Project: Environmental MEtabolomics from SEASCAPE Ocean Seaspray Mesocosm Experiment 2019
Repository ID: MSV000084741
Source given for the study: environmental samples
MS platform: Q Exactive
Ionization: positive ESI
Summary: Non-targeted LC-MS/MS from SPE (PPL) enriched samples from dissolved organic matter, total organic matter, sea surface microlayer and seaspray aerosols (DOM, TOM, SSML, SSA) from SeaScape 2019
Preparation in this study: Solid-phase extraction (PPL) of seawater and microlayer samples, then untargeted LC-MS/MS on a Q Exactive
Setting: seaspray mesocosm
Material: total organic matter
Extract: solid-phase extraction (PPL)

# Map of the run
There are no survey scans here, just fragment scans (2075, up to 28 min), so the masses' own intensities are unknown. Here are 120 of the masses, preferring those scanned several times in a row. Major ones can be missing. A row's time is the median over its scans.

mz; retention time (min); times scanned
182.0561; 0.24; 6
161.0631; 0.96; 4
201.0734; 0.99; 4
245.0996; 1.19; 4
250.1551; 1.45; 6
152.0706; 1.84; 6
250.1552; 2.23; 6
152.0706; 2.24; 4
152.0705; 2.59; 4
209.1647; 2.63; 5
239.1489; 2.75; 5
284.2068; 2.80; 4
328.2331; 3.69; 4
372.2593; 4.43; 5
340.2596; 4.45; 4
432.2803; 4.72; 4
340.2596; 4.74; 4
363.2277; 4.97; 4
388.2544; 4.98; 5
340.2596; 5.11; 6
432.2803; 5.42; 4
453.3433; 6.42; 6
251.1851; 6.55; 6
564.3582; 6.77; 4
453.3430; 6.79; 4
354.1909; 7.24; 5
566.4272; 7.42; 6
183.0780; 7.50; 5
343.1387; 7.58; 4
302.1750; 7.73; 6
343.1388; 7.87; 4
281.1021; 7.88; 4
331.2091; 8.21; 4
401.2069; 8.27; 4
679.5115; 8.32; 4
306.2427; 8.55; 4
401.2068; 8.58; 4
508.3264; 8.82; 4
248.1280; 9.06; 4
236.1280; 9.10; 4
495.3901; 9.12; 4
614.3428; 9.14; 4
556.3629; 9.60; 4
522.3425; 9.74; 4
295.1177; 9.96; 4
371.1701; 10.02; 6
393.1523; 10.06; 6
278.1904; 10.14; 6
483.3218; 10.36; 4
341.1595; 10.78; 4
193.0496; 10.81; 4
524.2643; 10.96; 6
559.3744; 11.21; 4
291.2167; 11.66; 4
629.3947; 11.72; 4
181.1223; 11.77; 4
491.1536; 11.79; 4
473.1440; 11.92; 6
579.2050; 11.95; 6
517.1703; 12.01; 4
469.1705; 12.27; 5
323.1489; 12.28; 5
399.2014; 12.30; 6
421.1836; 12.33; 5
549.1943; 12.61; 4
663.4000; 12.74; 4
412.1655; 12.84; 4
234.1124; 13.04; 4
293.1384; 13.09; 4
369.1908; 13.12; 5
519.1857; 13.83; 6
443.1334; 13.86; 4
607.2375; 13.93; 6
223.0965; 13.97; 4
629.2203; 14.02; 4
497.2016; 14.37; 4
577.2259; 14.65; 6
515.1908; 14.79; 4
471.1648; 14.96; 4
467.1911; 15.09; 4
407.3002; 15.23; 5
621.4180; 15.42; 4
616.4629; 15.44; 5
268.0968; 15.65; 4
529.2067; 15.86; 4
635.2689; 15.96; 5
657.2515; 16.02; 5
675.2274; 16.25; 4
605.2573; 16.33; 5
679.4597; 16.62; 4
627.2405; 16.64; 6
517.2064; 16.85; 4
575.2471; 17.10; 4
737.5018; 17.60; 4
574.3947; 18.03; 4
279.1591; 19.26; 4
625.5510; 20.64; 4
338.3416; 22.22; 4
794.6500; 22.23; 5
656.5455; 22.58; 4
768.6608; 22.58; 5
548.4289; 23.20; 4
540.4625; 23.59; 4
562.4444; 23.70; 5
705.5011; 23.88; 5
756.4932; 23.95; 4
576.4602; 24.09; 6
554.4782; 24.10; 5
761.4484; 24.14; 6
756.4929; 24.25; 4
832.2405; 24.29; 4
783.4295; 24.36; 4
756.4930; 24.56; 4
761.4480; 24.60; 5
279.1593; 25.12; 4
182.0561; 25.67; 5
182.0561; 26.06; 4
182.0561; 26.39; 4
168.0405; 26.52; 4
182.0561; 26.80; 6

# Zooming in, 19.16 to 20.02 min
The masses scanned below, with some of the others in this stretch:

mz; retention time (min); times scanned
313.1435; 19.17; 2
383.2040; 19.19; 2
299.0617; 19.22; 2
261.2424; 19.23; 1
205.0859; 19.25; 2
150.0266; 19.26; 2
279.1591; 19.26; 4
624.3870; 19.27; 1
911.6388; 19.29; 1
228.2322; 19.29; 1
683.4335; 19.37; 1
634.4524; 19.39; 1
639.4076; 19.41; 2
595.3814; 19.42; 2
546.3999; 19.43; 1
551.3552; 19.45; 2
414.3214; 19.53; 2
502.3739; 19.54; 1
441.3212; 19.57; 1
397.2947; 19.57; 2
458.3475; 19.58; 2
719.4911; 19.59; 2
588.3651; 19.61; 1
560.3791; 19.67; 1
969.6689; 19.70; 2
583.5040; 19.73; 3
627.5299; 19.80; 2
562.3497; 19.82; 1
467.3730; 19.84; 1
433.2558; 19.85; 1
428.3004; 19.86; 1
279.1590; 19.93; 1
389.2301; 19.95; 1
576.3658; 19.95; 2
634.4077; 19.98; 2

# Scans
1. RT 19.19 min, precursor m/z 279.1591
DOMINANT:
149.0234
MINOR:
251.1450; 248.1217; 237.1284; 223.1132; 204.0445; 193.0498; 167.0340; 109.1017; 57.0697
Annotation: C16H23O4+; most likely C16H22O4 as [M+H]+. No structure assigned. (p = 0.96). Class: Benzene and substituted derivatives.
Fragment ions:
  149.0234 C8H5O3+

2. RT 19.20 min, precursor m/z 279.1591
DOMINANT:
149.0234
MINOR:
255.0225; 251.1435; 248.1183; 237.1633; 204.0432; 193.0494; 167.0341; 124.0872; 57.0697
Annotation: C16H23O4+; most likely C16H22O4 as [M+H]+. No structure assigned. (p = 0.80).
Possible structures for C16H22O4 [M+H]+ (probability):
  Diisobutyl phthalate, CC(C)COC(=O)c1ccccc1C(=O)OCC(C)C: 0.10
  Dibutyl phthalate, CCCCOC(=O)c1ccccc1C(=O)OCCCC: 0.08
  Octyl hydrogen phthalate, CCCCCCCCOC(=O)c1ccccc1C(=O)O: 0.08
  not listed: 0.74
Fragment ions:
  193.0494 C10H9O4+ (loss of C6H14)
  167.0341 C8H7O4+
  149.0234 C8H5O3+

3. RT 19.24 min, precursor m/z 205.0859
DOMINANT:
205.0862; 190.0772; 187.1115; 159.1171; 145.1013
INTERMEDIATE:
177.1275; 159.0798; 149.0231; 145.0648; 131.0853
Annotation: The ion is C12H13O3+. May be an in-source fragment. (p = 0.99).
Fragment ions:
  205.0862 C12H13O3+ (precursor)
  159.0798 C11H11O+ (loss of CH2O2)
  149.0231 C8H5O3+ (loss of C4H8)
  145.0648 C10H9O+ (loss of C2H4O2)
  131.0853 C10H11+ (loss of C2H2O3)

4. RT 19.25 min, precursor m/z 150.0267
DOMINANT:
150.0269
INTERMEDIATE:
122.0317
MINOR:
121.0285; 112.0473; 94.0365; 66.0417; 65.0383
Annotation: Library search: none. No formula scored well. Mass differences fit CO to 122.0317.

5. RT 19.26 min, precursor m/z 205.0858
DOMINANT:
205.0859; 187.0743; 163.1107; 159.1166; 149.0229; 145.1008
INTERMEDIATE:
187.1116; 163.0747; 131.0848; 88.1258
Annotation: Tentative composition C12H13O3+. May be an in-source fragment. (p = 0.89).
Fragment ions:
  205.0859 C12H13O3+ (precursor)
  187.0743 C12H11O2+ (loss of H2O)
  163.0747 C10H11O2+ (loss of C2H2O)
  149.0229 C8H5O3+ (loss of C4H8)
  131.0848 C10H11+ (loss of C2H2O3)

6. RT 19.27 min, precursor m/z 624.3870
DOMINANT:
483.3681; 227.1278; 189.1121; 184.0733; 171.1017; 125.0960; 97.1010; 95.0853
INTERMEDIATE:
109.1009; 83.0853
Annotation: The ion is C30H59NO10P+. (p = 1.00). Class: Glycerophospholipids.
Fragment ions:
  483.3681 C28H51O6+
  227.1278 C12H19O4+
  189.1121 C9H17O4+
  184.0733 C5H15NO4P+
  171.1017 C9H15O3+
  125.0960 C8H13O+
  109.1009 C8H13+
  97.1010 C7H13+
  95.0853 C7H11+
  83.0853 C6H11+

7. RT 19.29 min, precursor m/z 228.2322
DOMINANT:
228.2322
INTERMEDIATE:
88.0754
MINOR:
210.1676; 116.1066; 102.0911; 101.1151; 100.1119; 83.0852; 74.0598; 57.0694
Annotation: Likely Tetradecanamide, CCCCCCCCCCCCCC(N)=O or a close isomer (C14H29NO, [M+H]+). (p = 0.80). Class: Fatty Acyls.
Fragment ions:
  228.2322 C14H30NO+ (precursor)
  116.1066 C6H14NO+
  102.0911 C5H12NO+
  100.1119 C6H14N+
  88.0754 C4H10NO+
  83.0852 C6H11+
  74.0598 C3H8NO+
  57.0694 C4H9+

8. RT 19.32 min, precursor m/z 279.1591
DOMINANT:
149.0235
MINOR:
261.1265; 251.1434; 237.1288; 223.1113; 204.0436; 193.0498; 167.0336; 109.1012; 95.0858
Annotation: C16H23O4+; most likely C16H22O4 as [M+H]+. No structure assigned. (p = 0.96).
Fragment ions:
  149.0235 C8H5O3+

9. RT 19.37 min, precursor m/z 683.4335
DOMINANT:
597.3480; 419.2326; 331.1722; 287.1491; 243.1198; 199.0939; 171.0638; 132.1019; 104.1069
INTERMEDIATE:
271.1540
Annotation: The ion is C35H64NaO11+. Another ion of the same compound would help confirm this.

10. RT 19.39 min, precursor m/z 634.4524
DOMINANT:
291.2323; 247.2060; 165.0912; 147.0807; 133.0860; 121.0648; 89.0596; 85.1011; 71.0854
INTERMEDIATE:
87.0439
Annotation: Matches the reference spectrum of Nonoxynol-9. Formula C33H60O10, ion [M+NH4]+, structure CCCCCCCCCc1ccc(OCCOCCOCCOCCOCCOCCOCCOCCOCCO)cc1. (Benzenoids / Phenol ethers).
Fragment ions:
  291.2323 C19H31O2+ from *CCOCCOc1ccc(CCCCCCCCC)cc1
  247.2060 C17H27O+ from *CCOc1ccc(CCCCCCCCC)cc1
  165.0912 C10H13O2+
  147.0807 C10H11O+
  133.0860 C6H13O3+ from *CCOCCOCCO
  121.0648 C8H9O+
  89.0596 C4H9O2+ from *CCOCCO
  87.0439 C4H7O2+
  85.1011 C6H13+ from *CCCCCC
  71.0854 C5H11+ from *CCCCC

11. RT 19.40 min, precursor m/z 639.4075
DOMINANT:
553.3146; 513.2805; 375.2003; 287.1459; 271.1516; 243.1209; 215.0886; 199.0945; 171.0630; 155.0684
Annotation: Comes out with scan 10, and together they fit one molecule, C33H60O10, as [M+NH4]+ there and [M+Na]+ here. That would make the ion C33H60NaO10+.
Fragment ions:
  375.2003 C18H31O8+
  287.1459 C12H24NaO6+
  271.1516 C12H24NaO5+
  243.1209 C10H20NaO5+
  215.0886 C8H16NaO5+
  199.0945 C8H16NaO4+
  171.0630 C6H12NaO4+
  155.0684 C6H12NaO3+

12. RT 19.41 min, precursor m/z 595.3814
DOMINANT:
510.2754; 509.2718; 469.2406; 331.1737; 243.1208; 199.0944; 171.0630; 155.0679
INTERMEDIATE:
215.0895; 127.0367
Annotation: C31H56NaO9+; most likely C31H56O9 as [M+Na]+. No structure assigned. (p = 0.97). Class: Benzene and substituted derivatives.
Possible structures for C31H56O9 [M+Na]+ (probability):
  CCCCCCC(C)(C)c1ccc(OCCOCCOCCOCCOCCOCCOCCOCCO)cc1: 0.34
  CCC(C)(C)CC(C)(C)c1ccc(OCCOCCOCCOCCOCCOCCOCCOCCO)cc1 (in silico): 0.03
  not listed: 0.63
Fragment ions:
  509.2718 C25H42NaO9+ (loss of C6H14)
  469.2406 C22H38NaO9+
  243.1208 C10H20NaO5+
  215.0895 C8H16NaO5+
  199.0944 C8H16NaO4+
  171.0630 C6H12NaO4+
  155.0679 C6H12NaO3+
  127.0367 C4H8NaO3+

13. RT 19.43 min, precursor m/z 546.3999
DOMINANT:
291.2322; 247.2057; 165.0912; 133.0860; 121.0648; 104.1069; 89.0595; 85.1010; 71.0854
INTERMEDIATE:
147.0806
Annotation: The ion is C29H56NO8+. (p = 1.00).
Fragment ions:
  291.2322 C19H31O2+
  247.2057 C17H27O+
  165.0912 C10H13O2+
  147.0806 C10H11O+
  121.0648 C8H9O+
  85.1010 C6H13+
  71.0854 C5H11+

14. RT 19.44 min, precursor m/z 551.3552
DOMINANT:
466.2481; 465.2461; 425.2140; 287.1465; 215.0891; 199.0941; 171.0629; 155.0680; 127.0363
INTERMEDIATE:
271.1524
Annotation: C29H52NaO8+; most likely C29H52O8 as [M+Na]+. No structure assigned. (p = 0.99). Class: Benzene and substituted derivatives.
Possible structures for C29H52O8 [M+Na]+ (probability):
  CCCCCCC(C)(C)c1ccc(OCCOCCOCCOCCOCCOCCOCCO)cc1: 0.48
  CCC(C)(C)CC(C)(C)c1ccc(OCCOCCOCCOCCOCCOCCOCCO)cc1 (in silico): 0.03
  not listed: 0.49
Fragment ions:
  465.2461 C23H38NaO8+ (loss of C6H14)
  425.2140 C20H34NaO8+
  287.1465 C12H24NaO6+
  271.1524 C12H24NaO5+
  215.0891 C8H16NaO5+
  199.0941 C8H16NaO4+
  171.0629 C6H12NaO4+
  155.0680 C6H12NaO3+
  127.0363 C4H8NaO3+

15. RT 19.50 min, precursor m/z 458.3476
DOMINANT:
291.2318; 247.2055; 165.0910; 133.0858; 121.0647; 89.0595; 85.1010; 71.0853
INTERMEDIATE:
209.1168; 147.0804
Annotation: Tentatively CCCCCCCCCc1ccc(OCCOCCOCCOCCOCCO)cc1 or a related isomer (C25H44O6, [M+NH4]+). (p = 0.51). Class: Benzene and substituted derivatives.
Possible structures for C25H44O6 [M+NH4]+ (probability):
  CCCCCCCCCc1ccc(OCCOCCOCCOCCOCCO)cc1: 0.17
  CCCCCCC(C)(C)c1ccc(OCCOCCOCCOCCOCCO)cc1: 0.13
  not listed: 0.70
Fragment ions:
  247.2055 C17H27O+
  209.1168 C12H17O3+
  165.0910 C10H13O2+
  147.0804 C10H11O+
  121.0647 C8H9O+
  85.1010 C6H13+
  71.0853 C5H11+

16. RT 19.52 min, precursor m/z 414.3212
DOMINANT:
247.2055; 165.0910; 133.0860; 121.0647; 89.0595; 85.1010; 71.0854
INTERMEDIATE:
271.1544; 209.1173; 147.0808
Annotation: Tentatively nonoxynol 4, CCCCCCCCCc1ccc(OCCOCCOCCOCCO)cc1 or a related isomer (C23H40O5, [M+NH4]+). (p = 0.51).
Fragment ions:
  271.1544 C14H23O5+
  209.1173 C12H17O3+
  165.0910 C10H13O2+
  147.0808 C10H11O+
  121.0647 C8H9O+
  85.1010 C6H13+
  71.0854 C5H11+

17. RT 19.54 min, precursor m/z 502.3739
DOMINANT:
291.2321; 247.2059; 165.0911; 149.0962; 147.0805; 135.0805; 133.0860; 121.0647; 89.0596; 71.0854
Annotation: C27H52NO7+; most likely C27H48O7 as [M+NH4]+. No structure assigned. (p = 0.96). Class: Benzene and substituted derivatives.
Possible structures for C27H48O7 [M+NH4]+ (probability):
  CCCCCCC(C)(C)c1ccc(OCCOCCOCCOCCOCCOCCO)cc1: 0.21
  CCCCCCCCCc1ccc(OCCOCCOCCOCCOCCOCCO)cc1: 0.14
  not listed: 0.65
Fragment ions:
  247.2059 C17H27O+
  165.0911 C10H13O2+
  149.0962 C10H13O+
  147.0805 C10H11O+
  135.0805 C9H11O+
  121.0647 C8H9O+
  71.0854 C5H11+

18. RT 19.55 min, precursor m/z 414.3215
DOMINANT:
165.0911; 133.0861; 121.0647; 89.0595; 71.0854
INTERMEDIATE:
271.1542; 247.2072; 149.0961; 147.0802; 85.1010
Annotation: Tentatively nonoxynol 4, CCCCCCCCCc1ccc(OCCOCCOCCOCCO)cc1 or a related isomer (C23H40O5, [M+NH4]+). (p = 0.51).
Fragment ions:
  271.1542 C14H23O5+
  165.0911 C10H13O2+
  149.0961 C10H13O+
  147.0802 C10H11O+
  121.0647 C8H9O+
  85.1010 C6H13+
  71.0854 C5H11+

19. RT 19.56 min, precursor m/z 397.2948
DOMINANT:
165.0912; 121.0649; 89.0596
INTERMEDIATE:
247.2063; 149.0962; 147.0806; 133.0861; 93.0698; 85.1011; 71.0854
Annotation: Appears at about the same time as scan 16, and the two masses fit one molecule, C23H40O5, as [M+NH4]+ there and [M+H]+ here. So this ion is probably C23H41O5+.
Possible structures for C23H40O5 [M+H]+ (probability):
  CCCCCCC(C)(C)c1ccc(OCCOCCOCCOCCO)cc1: 0.17
  nonoxynol 4, CCCCCCCCCc1ccc(OCCOCCOCCOCCO)cc1: 0.15
  not listed: 0.68
Fragment ions:
  247.2063 C17H27O+
  165.0912 C10H13O2+
  149.0962 C10H13O+
  147.0806 C10H11O+
  121.0649 C8H9O+
  93.0698 C7H9+
  85.1011 C6H13+
  71.0854 C5H11+

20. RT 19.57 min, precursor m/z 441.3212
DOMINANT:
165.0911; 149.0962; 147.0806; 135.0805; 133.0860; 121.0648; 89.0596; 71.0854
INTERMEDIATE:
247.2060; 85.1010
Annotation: Appears at about the same time as scan 15, and together they fit one molecule, C25H44O6, as [M+NH4]+ there and [M+H]+ here. Tentatively CCCCCCCCCc1ccc(OCCOCCOCCOCCOCCO)cc1 or a related isomer (C25H44O6, [M+H]+). (p = 0.52).
Possible structures for C25H44O6 [M+H]+ (probability):
  CCCCCCCCCc1ccc(OCCOCCOCCOCCOCCO)cc1: 0.28
  CCCCCCC(C)(C)c1ccc(OCCOCCOCCOCCOCCO)cc1: 0.14
  not listed: 0.58
Fragment ions:
  247.2060 C17H27O+
  165.0911 C10H13O2+
  149.0962 C10H13O+
  147.0806 C10H11O+
  135.0805 C9H11O+
  121.0648 C8H9O+
  85.1010 C6H13+
  71.0854 C5H11+

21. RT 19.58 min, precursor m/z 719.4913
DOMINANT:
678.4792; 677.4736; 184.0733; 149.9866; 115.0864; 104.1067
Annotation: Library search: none. No formula scored well. Low-mass fragments fit 115.0864 C5H11N2O+, 104.1067 C5H14NO+.

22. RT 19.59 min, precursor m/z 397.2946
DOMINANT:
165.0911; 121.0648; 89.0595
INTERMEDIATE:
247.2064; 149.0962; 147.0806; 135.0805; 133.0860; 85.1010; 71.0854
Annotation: Comes out with scan 16, and together they fit one molecule, C23H40O5, as [M+NH4]+ there and [M+H]+ here. The ion is then C23H41O5+.
Possible structures for C23H40O5 [M+H]+ (probability):
  CCCCCCC(C)(C)c1ccc(OCCOCCOCCOCCO)cc1: 0.17
  nonoxynol 4, CCCCCCCCCc1ccc(OCCOCCOCCOCCO)cc1: 0.15
  not listed: 0.68
Fragment ions:
  247.2064 C17H27O+
  165.0911 C10H13O2+
  149.0962 C10H13O+
  147.0806 C10H11O+
  135.0805 C9H11O+
  121.0648 C8H9O+
  85.1010 C6H13+
  71.0854 C5H11+

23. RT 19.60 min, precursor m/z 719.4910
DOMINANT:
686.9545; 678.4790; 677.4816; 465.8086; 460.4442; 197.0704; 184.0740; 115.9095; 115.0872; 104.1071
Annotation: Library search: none. No formula scored well. Mass differences fit C2H2O to 677.4816. Low-mass fragments fit 104.1071 C5H14NO+.

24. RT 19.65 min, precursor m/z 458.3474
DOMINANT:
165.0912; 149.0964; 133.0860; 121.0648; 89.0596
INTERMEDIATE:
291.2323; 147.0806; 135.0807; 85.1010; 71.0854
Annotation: Tentatively CCCCCCCCCc1ccc(OCCOCCOCCOCCOCCO)cc1 or a related isomer (C25H44O6, [M+NH4]+). (p = 0.51). Class: Benzene and substituted derivatives.
Possible structures for C25H44O6 [M+NH4]+ (probability):
  CCCCCCCCCc1ccc(OCCOCCOCCOCCOCCO)cc1: 0.17
  CCCCCCC(C)(C)c1ccc(OCCOCCOCCOCCOCCO)cc1: 0.13
  not listed: 0.70
Fragment ions:
  165.0912 C10H13O2+
  149.0964 C10H13O+
  147.0806 C10H11O+
  135.0807 C9H11O+
  121.0648 C8H9O+
  85.1010 C6H13+
  71.0854 C5H11+

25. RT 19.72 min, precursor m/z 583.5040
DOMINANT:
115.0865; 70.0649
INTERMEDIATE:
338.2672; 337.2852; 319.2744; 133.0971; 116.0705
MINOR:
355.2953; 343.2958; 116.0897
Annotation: C34H67N2O5+; most likely C34H66N2O5 as [M+H]+. No structure assigned. (p = 0.98). Class: Carboxylic acids and derivatives.
Possible structures for C34H66N2O5 [M+H]+ (probability):
  CCCCCCCCCCCCCC(=O)OC(CCCCCCCCCCCC)CC(=O)NC(CCCN)C(=O)O (in silico): 0.08
  5-amino-2-(8-tridecanoyloxyhexadecanoylamino)pentanoic acid, CCCCCCCCCCCCC(=O)OC(CCCCCCCC)CCCCCCC(=O)NC(CCCN)C(=O)O: 0.04
  5-amino-2-(9-dodecanoyloxyheptadecanoylamino)pentanoic acid, CCCCCCCCCCCC(=O)OC(CCCCCCCC)CCCCCCCC(=O)NC(CCCN)C(=O)O: 0.04
  not listed: 0.84
Fragment ions:
  355.2953 C20H39N2O3+
  337.2852 C20H37N2O2+
  319.2744 C20H35N2O+
  133.0971 C5H13N2O2+
  116.0705 C5H10NO2+
  115.0865 C5H11N2O+
  70.0649 C4H8N+

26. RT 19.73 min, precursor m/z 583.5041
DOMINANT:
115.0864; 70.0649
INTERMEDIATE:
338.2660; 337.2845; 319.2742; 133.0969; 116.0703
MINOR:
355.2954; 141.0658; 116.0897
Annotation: C34H67N2O5+; most likely C34H66N2O5 as [M+H]+. No structure assigned. (p = 0.99). Class: Carboxylic acids and derivatives.
Possible structures for C34H66N2O5 [M+H]+ (probability):
  CCCCCCCCCCCCCC(=O)OC(CCCCCCCCCCCC)CC(=O)NC(CCCN)C(=O)O (in silico): 0.08
  5-amino-2-(8-tridecanoyloxyhexadecanoylamino)pentanoic acid, CCCCCCCCCCCCC(=O)OC(CCCCCCCC)CCCCCCC(=O)NC(CCCN)C(=O)O: 0.04
  5-amino-2-(9-dodecanoyloxyheptadecanoylamino)pentanoic acid, CCCCCCCCCCCC(=O)OC(CCCCCCCC)CCCCCCCC(=O)NC(CCCN)C(=O)O: 0.04
  not listed: 0.84
Fragment ions:
  355.2954 C20H39N2O3+
  337.2845 C20H37N2O2+
  319.2742 C20H35N2O+
  133.0969 C5H13N2O2+
  116.0703 C5H10NO2+
  115.0864 C5H11N2O+
  70.0649 C4H8N+

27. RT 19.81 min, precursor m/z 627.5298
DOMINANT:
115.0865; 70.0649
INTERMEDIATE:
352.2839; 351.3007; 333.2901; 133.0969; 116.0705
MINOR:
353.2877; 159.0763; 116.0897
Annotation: C36H71N2O6+; most likely C36H70N2O6 as [M+H]+. No structure assigned. (p = 0.91). Class: Carboxylic acids and derivatives.
Fragment ions:
  352.2839 C21H38NO3+
  351.3007 C21H39N2O2+
  333.2901 C21H37N2O+
  133.0969 C5H13N2O2+
  116.0705 C5H10NO2+
  115.0865 C5H11N2O+
  70.0649 C4H8N+

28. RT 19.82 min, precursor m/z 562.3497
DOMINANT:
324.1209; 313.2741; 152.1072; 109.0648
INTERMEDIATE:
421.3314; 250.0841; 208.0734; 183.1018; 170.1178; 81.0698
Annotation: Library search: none. Ranked ion formulas (unconfirmed): C28H53NO8P+, score 0.29. Mass differences fit C2H8NO4P to 421.3314. Low-mass fragments fit 170.1178 C9H16NO2+, 152.1072 C9H14NO+, 109.0648 C7H9O+, 81.0698 C6H9+.

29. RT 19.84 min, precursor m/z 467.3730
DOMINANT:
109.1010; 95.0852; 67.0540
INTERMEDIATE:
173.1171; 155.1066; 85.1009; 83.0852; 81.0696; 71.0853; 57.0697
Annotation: Tentative composition C28H51O5+. (p = 0.81).
Fragment ions:
  173.1171 C9H17O3+
  155.1066 C9H15O2+
  109.1010 C8H13+
  95.0852 C7H11+
  85.1009 C6H13+
  83.0852 C6H11+
  81.0696 C6H9+
  71.0853 C5H11+
  67.0540 C5H7+
  57.0697 C4H9+

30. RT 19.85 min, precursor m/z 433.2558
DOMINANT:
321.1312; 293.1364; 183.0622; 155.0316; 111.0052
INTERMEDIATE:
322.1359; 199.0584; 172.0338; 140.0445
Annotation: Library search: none. Ranked ion formulas (unconfirmed): C23H38NaO6+, score 0.31.

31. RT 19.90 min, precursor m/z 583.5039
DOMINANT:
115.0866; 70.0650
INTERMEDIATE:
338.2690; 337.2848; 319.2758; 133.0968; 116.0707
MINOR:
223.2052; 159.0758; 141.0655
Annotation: C34H67N2O5+; most likely C34H66N2O5 as [M+H]+. No structure assigned. (p = 0.98). Class: Carboxylic acids and derivatives.
Possible structures for C34H66N2O5 [M+H]+ (probability):
  CCCCCCCCCCCCCC(=O)OC(CCCCCCCCCCCC)CC(=O)NC(CCCN)C(=O)O (in silico): 0.08
  5-amino-2-(8-tridecanoyloxyhexadecanoylamino)pentanoic acid, CCCCCCCCCCCCC(=O)OC(CCCCCCCC)CCCCCCC(=O)NC(CCCN)C(=O)O: 0.04
  5-amino-2-(9-dodecanoyloxyheptadecanoylamino)pentanoic acid, CCCCCCCCCCCC(=O)OC(CCCCCCCC)CCCCCCCC(=O)NC(CCCN)C(=O)O: 0.04
  not listed: 0.84
Fragment ions:
  338.2690 C20H36NO3+
  337.2848 C20H37N2O2+
  133.0968 C5H13N2O2+
  116.0707 C5H10NO2+
  115.0866 C5H11N2O+
  70.0650 C4H8N+

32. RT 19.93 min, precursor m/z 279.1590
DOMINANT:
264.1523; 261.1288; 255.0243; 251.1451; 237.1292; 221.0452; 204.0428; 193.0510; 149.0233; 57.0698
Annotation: C16H23O4+; most likely C16H22O4 as [M+H]+. No structure assigned.

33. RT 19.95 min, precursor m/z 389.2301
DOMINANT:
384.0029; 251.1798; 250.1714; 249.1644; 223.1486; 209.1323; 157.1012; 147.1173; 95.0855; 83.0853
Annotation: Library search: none. No formula scored well. Low-mass fragments fit 157.1012 C12H13+, 95.0855 C7H11+, 83.0853 C6H11+.

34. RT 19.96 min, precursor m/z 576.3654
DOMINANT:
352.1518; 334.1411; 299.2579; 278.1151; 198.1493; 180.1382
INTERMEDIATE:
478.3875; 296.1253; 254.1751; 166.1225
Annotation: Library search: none. Ranked ion formulas (unconfirmed): C29H55NO8P+, score 0.36. Low-mass fragments fit 166.1225 C10H16NO+.

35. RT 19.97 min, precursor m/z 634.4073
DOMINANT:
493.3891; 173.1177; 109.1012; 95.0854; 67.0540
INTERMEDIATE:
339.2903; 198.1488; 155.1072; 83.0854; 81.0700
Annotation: The ion is C32H61NO9P+. (p = 1.00).
Fragment ions:
  493.3891 C30H53O5+
  198.1488 C11H20NO2+
  173.1177 C9H17O3+
  155.1072 C9H15O2+
  109.1012 C8H13+
  95.0854 C7H11+
  83.0854 C6H11+
  81.0700 C6H9+
  67.0540 C5H7+

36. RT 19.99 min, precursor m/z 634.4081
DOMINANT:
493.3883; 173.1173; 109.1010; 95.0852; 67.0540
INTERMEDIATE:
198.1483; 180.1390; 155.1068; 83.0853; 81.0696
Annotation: Tentative composition C32H61NO9P+.
Fragment ions:
  493.3883 C30H53O5+
  198.1483 C11H20NO2+
  180.1390 C11H18NO+
  173.1173 C9H17O3+
  155.1068 C9H15O2+
  109.1010 C8H13+
  95.0852 C7H11+
  83.0853 C6H11+
  81.0696 C6H9+
  67.0540 C5H7+

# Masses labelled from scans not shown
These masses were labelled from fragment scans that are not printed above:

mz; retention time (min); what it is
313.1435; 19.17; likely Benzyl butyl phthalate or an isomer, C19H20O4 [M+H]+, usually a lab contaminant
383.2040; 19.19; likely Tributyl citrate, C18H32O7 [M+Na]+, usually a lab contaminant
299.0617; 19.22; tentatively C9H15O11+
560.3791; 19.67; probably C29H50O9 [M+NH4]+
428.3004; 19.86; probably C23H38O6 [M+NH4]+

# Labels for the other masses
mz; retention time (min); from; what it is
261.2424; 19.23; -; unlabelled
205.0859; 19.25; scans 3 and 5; C12H13O3+
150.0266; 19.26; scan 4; unlabelled
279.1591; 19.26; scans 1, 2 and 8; probably C16H22O4 [M+H]+
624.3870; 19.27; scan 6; C30H59NO10P+
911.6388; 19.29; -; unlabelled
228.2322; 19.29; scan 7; likely Tetradecanamide or an isomer, C14H29NO [M+H]+, usually a lab contaminant
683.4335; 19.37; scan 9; probably C35H64NaO11+
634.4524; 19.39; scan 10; putatively Nonoxynol-9, C33H60O10 [M+NH4]+, usually a lab contaminant
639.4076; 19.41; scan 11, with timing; probably [M+Na]+ of the molecule that gives 634.4524 (putatively Nonoxynol-9), usually a lab contaminant
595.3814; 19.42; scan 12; probably C31H56O9 [M+Na]+
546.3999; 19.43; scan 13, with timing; probably [M+NH4]+ of the molecule that gives 551.3552 (C29H52O8)
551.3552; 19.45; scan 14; probably C29H52O8 [M+Na]+
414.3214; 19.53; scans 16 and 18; tentatively nonoxynol 4 or an isomer, C23H40O5 [M+NH4]+, usually a lab contaminant
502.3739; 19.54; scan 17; probably C27H48O7 [M+NH4]+
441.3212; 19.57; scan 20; tentatively CCCCCCCCCc1ccc(OCCOCCOCCOCCOCCO)cc1 or an isomer, C25H44O6 [M+H]+, usually a lab contaminant
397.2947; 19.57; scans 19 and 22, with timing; probably [M+H]+ of the molecule that gives 414.3214 (tentatively nonoxynol 4 or an isomer), usually a lab contaminant
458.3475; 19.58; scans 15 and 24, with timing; probably [M+NH4]+ of the molecule that gives 441.3212 (tentatively CCCCCCCCCc1ccc(OCCOCCOCCOCCOCCO)cc1 or an isomer), usually a lab contaminant
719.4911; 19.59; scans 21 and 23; unlabelled
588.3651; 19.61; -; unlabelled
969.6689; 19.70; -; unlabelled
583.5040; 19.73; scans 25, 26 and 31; probably C34H66N2O5 [M+H]+
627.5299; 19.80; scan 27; probably C36H70N2O6 [M+H]+
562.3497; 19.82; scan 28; unlabelled
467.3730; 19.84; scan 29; tentatively C28H51O5+
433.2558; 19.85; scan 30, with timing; probably [M+Na]+ of the molecule that gives 428.3004 (C23H38O6)
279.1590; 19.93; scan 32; probably C16H22O4 [M+H]+
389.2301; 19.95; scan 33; unlabelled
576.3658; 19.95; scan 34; unlabelled
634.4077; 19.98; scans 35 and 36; C32H61NO9P+

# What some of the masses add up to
- At 19.39 min, 2 masses probably come from one molecule, putatively Nonoxynol-9 (C33H60O10), usually a lab contaminant: 634.4524 [M+NH4]+ and 639.4076 [M+Na]+.
- At 19.45 min, 2 masses probably come from one molecule, C29H52O8: 551.3552 [M+Na]+ and 546.3999 [M+NH4]+.
- At 19.53 min, 2 masses probably come from one molecule, tentatively nonoxynol 4 or an isomer (C23H40O5), usually a lab contaminant: 414.3214 [M+NH4]+ and 397.2947 [M+H]+.
- At 19.57 min, 2 masses probably come from one molecule, tentatively CCCCCCCCCc1ccc(OCCOCCOCCOCCOCCO)cc1 or an isomer (C25H44O6), usually a lab contaminant: 441.3212 [M+H]+ and 458.3475 [M+NH4]+.
- At 19.86 min, 2 masses probably come from one molecule, C23H38O6: 428.3004 [M+NH4]+ and 433.2558 [M+Na]+.